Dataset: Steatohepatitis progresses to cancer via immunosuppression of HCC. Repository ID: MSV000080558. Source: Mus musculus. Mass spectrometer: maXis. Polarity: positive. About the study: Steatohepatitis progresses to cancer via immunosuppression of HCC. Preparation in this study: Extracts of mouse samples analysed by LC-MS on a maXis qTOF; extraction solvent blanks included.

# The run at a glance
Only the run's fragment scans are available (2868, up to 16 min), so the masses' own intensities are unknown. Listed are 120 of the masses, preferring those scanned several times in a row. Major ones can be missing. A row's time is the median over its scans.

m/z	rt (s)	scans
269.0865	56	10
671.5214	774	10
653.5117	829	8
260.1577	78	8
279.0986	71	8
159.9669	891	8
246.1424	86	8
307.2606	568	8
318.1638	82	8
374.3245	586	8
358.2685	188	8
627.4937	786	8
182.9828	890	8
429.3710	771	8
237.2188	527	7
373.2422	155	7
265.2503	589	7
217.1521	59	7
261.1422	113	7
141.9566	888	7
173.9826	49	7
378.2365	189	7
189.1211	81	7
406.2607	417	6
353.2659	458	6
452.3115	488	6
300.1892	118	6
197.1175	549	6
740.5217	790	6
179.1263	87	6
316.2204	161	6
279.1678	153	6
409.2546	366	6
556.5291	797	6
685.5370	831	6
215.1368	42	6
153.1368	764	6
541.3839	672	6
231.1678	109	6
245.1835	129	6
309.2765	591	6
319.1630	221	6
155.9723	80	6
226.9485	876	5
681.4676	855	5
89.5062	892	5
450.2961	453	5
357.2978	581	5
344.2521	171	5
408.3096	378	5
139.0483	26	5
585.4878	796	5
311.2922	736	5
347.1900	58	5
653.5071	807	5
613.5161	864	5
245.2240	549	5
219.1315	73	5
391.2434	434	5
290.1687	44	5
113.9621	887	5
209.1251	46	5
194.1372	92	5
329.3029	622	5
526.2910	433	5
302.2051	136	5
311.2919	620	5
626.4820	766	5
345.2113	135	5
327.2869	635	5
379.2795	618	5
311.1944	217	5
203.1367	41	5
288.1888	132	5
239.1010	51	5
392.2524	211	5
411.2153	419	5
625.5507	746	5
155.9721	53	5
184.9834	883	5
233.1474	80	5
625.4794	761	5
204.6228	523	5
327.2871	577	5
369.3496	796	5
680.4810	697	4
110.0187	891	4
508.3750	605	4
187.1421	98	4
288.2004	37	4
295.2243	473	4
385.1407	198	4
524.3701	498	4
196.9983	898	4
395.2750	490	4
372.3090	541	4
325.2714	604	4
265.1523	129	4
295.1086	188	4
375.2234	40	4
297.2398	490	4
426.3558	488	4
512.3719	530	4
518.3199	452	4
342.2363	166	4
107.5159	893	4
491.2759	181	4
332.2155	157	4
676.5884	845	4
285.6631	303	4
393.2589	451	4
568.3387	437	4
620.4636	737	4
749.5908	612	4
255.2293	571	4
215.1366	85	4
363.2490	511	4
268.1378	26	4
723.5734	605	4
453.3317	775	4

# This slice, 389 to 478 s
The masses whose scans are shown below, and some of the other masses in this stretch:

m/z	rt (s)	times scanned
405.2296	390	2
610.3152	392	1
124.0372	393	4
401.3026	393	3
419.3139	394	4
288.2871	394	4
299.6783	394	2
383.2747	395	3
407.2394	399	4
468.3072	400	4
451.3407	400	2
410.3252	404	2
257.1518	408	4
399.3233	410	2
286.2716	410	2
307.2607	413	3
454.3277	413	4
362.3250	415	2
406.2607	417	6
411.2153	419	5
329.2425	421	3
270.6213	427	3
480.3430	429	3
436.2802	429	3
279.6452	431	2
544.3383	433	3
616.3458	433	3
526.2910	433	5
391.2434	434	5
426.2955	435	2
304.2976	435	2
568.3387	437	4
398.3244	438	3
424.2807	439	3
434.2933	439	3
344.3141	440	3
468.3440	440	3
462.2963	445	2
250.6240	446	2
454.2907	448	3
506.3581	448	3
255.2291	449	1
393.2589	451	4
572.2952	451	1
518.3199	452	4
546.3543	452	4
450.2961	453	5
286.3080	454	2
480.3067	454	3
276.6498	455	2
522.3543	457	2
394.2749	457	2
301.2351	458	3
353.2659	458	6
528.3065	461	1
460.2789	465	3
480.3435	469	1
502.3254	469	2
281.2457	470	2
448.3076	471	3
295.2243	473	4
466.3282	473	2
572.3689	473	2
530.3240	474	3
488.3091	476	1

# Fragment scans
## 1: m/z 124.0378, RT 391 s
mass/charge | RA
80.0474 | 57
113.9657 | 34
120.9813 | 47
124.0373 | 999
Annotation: Tentatively nicotinic acid, O=C(O)c1cccnc1 (C6H5NO2, [M+H]+).

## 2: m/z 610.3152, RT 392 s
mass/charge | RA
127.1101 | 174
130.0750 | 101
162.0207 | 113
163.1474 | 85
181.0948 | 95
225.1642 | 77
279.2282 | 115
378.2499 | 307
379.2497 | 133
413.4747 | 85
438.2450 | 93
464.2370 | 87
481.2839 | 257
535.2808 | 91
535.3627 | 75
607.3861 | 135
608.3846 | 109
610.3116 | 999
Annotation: Mass differences fit C2H5NO2 to 535.2808. Small ions: 163.1474 C12H19+. No formula scored well. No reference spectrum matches.

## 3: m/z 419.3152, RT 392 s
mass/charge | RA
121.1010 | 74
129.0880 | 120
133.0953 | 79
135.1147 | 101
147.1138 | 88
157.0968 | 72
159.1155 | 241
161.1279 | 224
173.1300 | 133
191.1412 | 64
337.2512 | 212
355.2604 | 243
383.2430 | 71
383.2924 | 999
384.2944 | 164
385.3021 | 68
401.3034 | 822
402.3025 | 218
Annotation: Ion C26H43O4+, likely [M+H]+ of C26H42O4; structure open. Confidence 0.87. Class: Steroids and steroid derivatives.
Annotated peaks:
  121.1010 = C9H13+
  135.1147 = C10H15+
  147.1138 = C11H15+
  159.1155 = C12H15+
  173.1300 = C13H17+
  191.1412 = C13H19O+
  337.2512 = C24H33O+
  355.2604 = C24H35O2+
  383.2924 = C26H39O2+ (loss of 2 H2O)
  401.3034 = C26H41O3+ (loss of H2O)

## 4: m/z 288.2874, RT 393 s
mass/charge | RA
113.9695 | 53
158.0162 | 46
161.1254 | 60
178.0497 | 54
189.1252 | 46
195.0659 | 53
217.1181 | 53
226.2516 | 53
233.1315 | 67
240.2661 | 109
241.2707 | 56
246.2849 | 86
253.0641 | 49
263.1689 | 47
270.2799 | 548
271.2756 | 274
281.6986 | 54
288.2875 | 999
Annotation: The ion is C17H38NO2+.

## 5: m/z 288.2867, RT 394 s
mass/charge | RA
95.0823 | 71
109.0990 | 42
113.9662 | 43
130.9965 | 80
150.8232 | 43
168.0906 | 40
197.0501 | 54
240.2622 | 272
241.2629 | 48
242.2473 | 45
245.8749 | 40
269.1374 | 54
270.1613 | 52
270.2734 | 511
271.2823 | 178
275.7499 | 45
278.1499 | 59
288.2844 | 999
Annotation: The ion is C17H38NO2+. A better scan would help confirm this.

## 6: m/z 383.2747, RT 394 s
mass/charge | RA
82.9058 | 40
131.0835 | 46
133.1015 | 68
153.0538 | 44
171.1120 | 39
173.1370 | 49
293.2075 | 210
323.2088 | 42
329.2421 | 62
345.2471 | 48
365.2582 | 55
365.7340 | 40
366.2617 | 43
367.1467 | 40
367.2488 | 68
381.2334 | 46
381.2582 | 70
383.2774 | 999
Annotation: Best ion formula, uncertain: C22H39O5+. A better scan would help confirm this.

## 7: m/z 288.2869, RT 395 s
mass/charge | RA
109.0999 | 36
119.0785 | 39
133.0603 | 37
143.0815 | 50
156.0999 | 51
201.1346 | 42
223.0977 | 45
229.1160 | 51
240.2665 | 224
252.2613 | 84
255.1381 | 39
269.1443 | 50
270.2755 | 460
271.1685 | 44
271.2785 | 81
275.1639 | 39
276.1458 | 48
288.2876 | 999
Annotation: Best ion formula, uncertain: C17H38NO2+. Confidence 0.83.
Annotated peaks:
  109.0999 = C8H13+
  240.2665 = C16H34N+ (loss of CH4O2)
  270.2755 = C17H36NO+ (loss of H2O)
  288.2876 = C17H38NO2+ (precursor)

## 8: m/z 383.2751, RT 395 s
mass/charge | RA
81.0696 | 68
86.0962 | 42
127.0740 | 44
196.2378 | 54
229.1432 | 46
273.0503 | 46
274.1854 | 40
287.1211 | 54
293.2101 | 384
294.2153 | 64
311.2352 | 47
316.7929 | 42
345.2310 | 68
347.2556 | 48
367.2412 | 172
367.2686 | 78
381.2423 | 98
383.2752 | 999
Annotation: Small ions: 86.0962 C5H12N+, 81.0696 C6H9+. No formula scored well. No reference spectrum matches.

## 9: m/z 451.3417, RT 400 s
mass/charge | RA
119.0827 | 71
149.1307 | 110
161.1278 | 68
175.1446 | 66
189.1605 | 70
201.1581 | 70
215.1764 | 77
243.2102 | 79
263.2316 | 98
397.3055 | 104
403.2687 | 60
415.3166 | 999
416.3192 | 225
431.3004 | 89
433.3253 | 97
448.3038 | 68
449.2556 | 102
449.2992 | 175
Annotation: Best ion formula, uncertain: C27H47O5+. Confidence 0.83.
Annotated peaks:
  149.1307 = C11H17+
  189.1605 = C14H21+
  215.1764 = C16H23+
  243.2102 = C18H27+
  397.3055 = C27H41O2+ (loss of 3 H2O)
  415.3166 = C27H43O3+ (loss of 2 H2O)
  433.3253 = C27H45O4+ (loss of H2O)

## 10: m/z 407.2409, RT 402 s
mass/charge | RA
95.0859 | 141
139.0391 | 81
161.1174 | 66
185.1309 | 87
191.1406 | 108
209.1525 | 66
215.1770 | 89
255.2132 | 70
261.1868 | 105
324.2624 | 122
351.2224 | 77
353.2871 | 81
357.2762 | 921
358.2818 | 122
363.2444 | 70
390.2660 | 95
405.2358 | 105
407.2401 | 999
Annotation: Small ions: 95.0859 C7H11+. No formula scored well. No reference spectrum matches.

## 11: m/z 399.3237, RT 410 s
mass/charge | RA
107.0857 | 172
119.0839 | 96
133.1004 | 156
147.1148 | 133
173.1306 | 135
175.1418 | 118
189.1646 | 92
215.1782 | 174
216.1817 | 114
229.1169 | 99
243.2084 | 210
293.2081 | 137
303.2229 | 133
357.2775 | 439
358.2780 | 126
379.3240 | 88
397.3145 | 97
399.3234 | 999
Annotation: The ion is C27H43O2+.

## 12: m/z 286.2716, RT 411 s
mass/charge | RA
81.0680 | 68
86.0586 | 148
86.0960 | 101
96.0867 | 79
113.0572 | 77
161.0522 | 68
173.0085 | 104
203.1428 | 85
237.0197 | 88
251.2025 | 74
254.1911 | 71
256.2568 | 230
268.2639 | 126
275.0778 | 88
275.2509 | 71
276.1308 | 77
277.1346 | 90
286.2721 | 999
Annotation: Best ion formula, uncertain: C17H36NO2+.

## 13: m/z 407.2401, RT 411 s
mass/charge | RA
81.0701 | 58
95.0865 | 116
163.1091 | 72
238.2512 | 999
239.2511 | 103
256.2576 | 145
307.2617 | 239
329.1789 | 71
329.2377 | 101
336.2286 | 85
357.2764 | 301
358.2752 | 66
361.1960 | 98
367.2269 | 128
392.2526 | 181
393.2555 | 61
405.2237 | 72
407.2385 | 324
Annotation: Small ions: 81.0701 C6H9+. No formula scored well. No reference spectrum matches.

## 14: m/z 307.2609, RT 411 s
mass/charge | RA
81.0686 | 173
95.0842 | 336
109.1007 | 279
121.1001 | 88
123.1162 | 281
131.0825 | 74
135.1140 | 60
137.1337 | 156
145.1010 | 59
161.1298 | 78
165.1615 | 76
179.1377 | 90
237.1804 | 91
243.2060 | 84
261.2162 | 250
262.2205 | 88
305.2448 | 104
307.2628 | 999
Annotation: Likely the lipid FA 18:3 ethyl ester (C20H34O2, [M+H]+). Confidence 0.77.
Annotated peaks:
  81.0686 = C6H9+
  95.0842 = C7H11+
  109.1007 = C8H13+
  121.1001 = C9H13+
  123.1162 = C9H15+
  135.1140 = C10H15+
  145.1010 = C11H13+
  161.1298 = C12H17+
  165.1615 = C12H21+
  237.1804 = C15H25O2+ (loss of C5H10)
  243.2060 = C18H27+
  261.2162 = C18H29O+ (loss of C2H6O)
  307.2628 = C20H35O2+ (precursor)

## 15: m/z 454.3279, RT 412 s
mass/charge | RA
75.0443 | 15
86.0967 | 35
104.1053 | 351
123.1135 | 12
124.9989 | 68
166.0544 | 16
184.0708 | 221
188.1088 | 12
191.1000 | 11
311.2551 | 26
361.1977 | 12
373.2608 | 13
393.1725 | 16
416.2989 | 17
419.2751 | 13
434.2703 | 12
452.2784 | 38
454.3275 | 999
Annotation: Likely the lipid LPC O-14:0 (C22H48NO6P, [M+H]+). Confidence 0.75.
Annotated peaks:
  75.0443 = C3H7O2+
  86.0967 = C5H12N+
  104.1053 = C5H14NO+
  124.9989 = C2H6O4P+
  184.0708 = C5H15NO4P+
  311.2551 = C19H35O3+
  454.3275 = C22H49NO6P+ (precursor)

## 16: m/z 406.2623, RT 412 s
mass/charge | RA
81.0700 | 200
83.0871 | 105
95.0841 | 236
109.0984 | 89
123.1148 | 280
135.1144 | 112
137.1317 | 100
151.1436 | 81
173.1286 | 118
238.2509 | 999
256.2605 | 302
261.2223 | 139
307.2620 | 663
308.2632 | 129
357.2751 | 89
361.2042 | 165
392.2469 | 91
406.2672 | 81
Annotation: Best ion formula, uncertain: C20H40NO5S+. A better scan would help confirm this. Confidence 0.79.
Annotated peaks:
  81.0700 = C6H9+
  95.0841 = C7H11+
  123.1148 = C9H15+
  135.1144 = C10H15+
  137.1317 = C10H17+
  238.2509 = C16H32N+
  256.2605 = C16H34NO+
  261.2223 = C15H33OS+
  307.2620 = C20H35O2+
  361.2042 = C18H33O5S+ (loss of C2H7N)

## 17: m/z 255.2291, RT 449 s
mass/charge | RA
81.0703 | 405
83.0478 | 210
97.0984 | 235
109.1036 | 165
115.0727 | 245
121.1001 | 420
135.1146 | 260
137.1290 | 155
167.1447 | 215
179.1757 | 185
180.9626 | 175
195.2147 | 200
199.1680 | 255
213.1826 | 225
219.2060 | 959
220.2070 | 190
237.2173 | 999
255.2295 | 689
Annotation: Best ion formula, uncertain: C16H31O2+.

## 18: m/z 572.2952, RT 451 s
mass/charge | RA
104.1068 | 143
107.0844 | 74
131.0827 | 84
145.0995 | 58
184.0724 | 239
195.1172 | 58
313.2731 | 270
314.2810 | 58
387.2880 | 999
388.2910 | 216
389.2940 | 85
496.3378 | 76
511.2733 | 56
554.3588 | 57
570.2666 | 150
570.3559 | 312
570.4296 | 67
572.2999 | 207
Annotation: Best ion formula, uncertain: C28H47NO9P+. Confidence 0.75. Class: Glycerophospholipids.
Annotated peaks:
  104.1068 = C5H14NO+
  107.0844 = C8H11+
  131.0827 = C10H11+
  145.0995 = C11H13+
  314.2810 = C22H36N+
  387.2880 = C25H39O3+

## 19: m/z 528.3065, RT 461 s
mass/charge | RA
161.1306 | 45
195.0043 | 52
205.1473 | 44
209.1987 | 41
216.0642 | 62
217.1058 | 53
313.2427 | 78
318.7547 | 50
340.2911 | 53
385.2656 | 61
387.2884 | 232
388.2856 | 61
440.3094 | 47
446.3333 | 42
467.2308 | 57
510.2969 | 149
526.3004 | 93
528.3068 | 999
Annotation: [M+H]+ of LPE 22:5, C27H46NO7P (rule-based lipid annotation).
Annotated peaks:
  161.1306 = C12H17+
  216.0642 = C12H10NO3+
  387.2884 = C25H39O3+
  510.2969 = C27H45NO6P+ (loss of H2O)
  528.3068 = C27H47NO7P+ (precursor)

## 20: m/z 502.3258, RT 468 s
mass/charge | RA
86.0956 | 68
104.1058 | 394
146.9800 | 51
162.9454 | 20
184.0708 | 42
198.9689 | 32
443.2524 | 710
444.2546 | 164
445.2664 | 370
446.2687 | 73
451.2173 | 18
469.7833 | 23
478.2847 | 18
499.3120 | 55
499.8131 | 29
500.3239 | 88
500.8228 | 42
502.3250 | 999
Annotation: Tentative: LPC O-16:1 (C24H50NO6P, [M+Na]+). Belongs to ether lysophosphatidylcholine.
Annotated peaks:
  86.0956 = C5H12N+
  104.1058 = C5H14NO+
  146.9800 = C2H5NaO4P+
  443.2524 = C21H41NaO6P+ (loss of C3H9N)
  445.2664 = C21H43NaO6P+ (loss of C3H7N)
  502.3250 = C24H50NNaO6P+ (precursor)

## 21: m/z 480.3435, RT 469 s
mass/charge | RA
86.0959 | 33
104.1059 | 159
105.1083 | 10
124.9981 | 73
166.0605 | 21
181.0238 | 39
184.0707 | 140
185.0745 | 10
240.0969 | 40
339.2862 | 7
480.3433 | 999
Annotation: Comes out with scan 20, and together they fit one molecule, C24H50NO6P, as [M+Na]+ there and [M+H]+ here. That would make the ion C24H51NO6P+.
Annotated peaks:
  86.0959 = C5H12N+
  104.1059 = C5H14NO+
  124.9981 = C2H6O4P+
  166.0605 = C5H13NO3P+
  181.0238 = C5H10O5P+
  184.0707 = C5H15NO4P+
  240.0969 = C8H19NO5P+
  339.2862 = C21H39O3+
  480.3433 = C24H51NO6P+ (precursor)

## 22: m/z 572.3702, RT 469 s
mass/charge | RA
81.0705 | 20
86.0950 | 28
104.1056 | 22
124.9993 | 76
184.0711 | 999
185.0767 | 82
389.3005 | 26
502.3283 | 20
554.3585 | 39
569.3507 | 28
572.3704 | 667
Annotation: Fragments are those of a lysophosphatidylcholine. Mass fits LPC 22:4, C30H54NO7P, as [M+H]+.
Annotated peaks:
  124.9993 = C2H6O4P+
  184.0711 = C5H15NO4P+
  572.3704 = C30H55NO7P+ (precursor)

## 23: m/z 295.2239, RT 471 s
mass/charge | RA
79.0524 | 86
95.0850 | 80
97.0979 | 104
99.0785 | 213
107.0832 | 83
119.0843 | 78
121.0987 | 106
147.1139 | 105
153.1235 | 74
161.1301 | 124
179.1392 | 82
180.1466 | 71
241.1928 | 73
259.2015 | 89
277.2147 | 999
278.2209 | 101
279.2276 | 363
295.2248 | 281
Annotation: Ion C18H31O3+, likely [M+H]+ of C18H30O3; structure open. Confidence 0.72.
Annotated peaks:
  79.0524 = C6H7+
  95.0850 = C7H11+
  99.0785 = C6H11O+
  107.0832 = C8H11+
  119.0843 = C9H11+
  121.0987 = C9H13+
  147.1139 = C11H15+
  161.1301 = C12H17+
  241.1928 = C18H25+ (loss of 3 H2O)
  259.2015 = C18H27O+ (loss of 2 H2O)
  277.2147 = C18H29O2+ (loss of H2O)
  295.2248 = C18H31O3+ (precursor)

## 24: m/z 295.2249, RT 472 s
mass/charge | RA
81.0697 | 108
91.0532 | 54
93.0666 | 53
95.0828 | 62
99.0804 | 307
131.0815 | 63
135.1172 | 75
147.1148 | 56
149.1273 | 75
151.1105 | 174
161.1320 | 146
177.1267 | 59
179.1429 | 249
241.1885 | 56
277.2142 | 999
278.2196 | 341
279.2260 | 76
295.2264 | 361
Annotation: The ion is C18H31O3+. Confidence 1.00.
Annotated peaks:
  81.0697 = C6H9+
  91.0532 = C7H7+
  99.0804 = C6H11O+
  147.1148 = C11H15+
  151.1105 = C10H15O+
  161.1320 = C12H17+
  177.1267 = C12H17O+
  179.1429 = C12H19O+
  277.2142 = C18H29O2+ (loss of H2O)
  295.2264 = C18H31O3+ (precursor)

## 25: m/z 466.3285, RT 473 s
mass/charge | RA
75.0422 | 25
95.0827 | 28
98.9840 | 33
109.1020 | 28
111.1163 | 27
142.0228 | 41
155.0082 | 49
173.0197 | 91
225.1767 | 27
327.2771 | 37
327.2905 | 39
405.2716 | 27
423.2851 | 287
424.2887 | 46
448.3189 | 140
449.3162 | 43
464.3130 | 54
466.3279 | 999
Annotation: The ion is C23H49NO6P+. Confidence 0.95. Class: Glycerophospholipids.
Annotated peaks:
  75.0422 = C3H7O2+
  98.9840 = H4O4P+
  111.1163 = C8H15+
  155.0082 = C3H8O5P+
  173.0197 = C3H10O6P+
  405.2716 = C21H42O5P+ (loss of C2H7NO)
  423.2851 = C21H44O6P+ (loss of C2H5N)
  466.3279 = C23H49NO6P+ (precursor)

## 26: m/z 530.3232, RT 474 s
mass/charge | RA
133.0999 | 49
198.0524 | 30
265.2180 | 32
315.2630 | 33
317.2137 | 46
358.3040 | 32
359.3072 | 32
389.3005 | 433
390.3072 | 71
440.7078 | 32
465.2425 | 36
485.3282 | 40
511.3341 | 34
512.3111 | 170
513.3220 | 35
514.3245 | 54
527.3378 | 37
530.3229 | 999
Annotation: Level 3: LPE 22:4 | C27H48NO7P | [M+H]+. Double-bond position and branching are not determined.
Annotated peaks:
  133.0999 = C10H13+
  315.2630 = C22H35O+
  389.3005 = C25H41O3+
  390.3072 = C21H45NO3P+
  512.3111 = C27H47NO6P+ (loss of H2O)
  530.3229 = C27H49NO7P+ (precursor)

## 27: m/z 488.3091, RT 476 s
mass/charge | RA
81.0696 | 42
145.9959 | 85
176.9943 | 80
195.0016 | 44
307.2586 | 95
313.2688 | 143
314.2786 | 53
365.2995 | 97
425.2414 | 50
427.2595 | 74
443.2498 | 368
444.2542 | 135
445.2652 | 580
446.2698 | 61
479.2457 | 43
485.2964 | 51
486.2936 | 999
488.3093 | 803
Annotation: The ion is C23H48NNaO6P+. Confidence 0.98. Class: Glycerophospholipids.
Annotated peaks:
  81.0696 = C6H9+
  145.9959 = C2H6NNaO3P+
  313.2688 = C19H37O3+
  365.2995 = C21H42NaO3+
  443.2498 = C21H41NaO6P+ (loss of C2H7N)
  445.2652 = C21H43NaO6P+ (loss of C2H5N)
  488.3093 = C23H48NNaO6P+ (precursor)

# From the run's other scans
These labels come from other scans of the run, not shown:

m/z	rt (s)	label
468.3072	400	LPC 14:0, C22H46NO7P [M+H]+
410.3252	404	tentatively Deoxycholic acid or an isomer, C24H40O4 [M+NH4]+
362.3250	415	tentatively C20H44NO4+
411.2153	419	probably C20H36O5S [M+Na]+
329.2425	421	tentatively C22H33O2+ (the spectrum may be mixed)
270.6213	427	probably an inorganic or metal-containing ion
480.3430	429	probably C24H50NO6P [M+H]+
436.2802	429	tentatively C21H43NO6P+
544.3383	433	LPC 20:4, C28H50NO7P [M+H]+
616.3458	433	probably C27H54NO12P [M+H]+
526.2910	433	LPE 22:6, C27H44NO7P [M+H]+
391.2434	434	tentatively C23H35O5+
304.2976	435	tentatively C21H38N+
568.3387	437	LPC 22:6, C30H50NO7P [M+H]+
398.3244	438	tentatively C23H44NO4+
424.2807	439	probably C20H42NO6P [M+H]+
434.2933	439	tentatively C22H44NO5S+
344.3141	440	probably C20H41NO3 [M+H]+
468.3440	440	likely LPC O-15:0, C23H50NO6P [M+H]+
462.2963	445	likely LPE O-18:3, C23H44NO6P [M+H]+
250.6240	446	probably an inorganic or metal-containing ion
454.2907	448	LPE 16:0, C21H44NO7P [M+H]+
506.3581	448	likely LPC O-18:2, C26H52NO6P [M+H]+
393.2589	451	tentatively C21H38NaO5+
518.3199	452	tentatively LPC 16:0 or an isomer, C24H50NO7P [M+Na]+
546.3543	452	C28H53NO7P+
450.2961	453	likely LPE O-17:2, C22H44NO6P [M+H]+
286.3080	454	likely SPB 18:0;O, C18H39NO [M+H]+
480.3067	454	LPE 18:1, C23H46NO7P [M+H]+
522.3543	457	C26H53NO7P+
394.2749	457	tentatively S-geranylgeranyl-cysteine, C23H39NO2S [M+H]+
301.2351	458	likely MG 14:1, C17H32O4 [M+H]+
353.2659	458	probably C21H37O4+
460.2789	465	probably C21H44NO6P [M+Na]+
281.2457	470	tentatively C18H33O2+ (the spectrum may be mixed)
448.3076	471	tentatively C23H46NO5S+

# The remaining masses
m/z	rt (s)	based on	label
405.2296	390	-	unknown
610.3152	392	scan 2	unknown
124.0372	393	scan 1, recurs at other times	tentatively nicotinic acid, C6H5NO2 [M+H]+ (perhaps background, or a peak's tail)
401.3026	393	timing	probably [M+H-H2O]+ of the molecule that gives 419.3139 (C26H42O4)
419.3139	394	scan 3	probably C26H42O4 [M+H]+
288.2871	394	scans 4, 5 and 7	probably C17H38NO2+
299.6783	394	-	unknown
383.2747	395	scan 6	tentatively C22H39O5+
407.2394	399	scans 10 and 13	unknown
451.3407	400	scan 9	tentatively C27H47O5+
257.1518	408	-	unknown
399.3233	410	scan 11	probably C27H43O2+
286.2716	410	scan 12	tentatively C17H36NO2+
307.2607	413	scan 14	likely FA 18:3 ethyl ester, C20H34O2 [M+H]+
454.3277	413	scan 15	likely LPC O-14:0, C22H48NO6P [M+H]+
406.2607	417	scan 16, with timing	probably [M+NH4]+ of the molecule that gives 411.2153 (C20H36O5S)
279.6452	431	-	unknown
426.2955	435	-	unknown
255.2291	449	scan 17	tentatively C16H31O2+
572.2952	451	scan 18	tentatively C28H47NO9P+
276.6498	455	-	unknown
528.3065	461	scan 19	LPE 22:5, C27H46NO7P [M+H]+
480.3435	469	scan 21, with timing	probably [M+H]+ of the molecule that gives 502.3254 (tentatively LPC O-16:1 or an isomer)
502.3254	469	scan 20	tentatively LPC O-16:1 or an isomer, C24H50NO6P [M+Na]+
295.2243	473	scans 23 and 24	probably C18H30O3 [M+H]+
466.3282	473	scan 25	C23H49NO6P+
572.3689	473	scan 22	LPC 22:4, C30H54NO7P [M+H]+
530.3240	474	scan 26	LPE 22:4, C27H48NO7P [M+H]+
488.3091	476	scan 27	C23H48NNaO6P+

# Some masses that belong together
- At 394 s, 2 masses probably come from one molecule, C26H42O4: 419.3139 [M+H]+ and 401.3026 [M+H-H2O]+.
- At 419 s, 2 masses probably come from one molecule, C20H36O5S: 411.2153 [M+Na]+ and 406.2607 [M+NH4]+.
- At 469 s, 2 masses probably come from one molecule, tentatively LPC O-16:1 or an isomer (C24H50NO6P): 502.3254 [M+Na]+ and 480.3435 [M+H]+.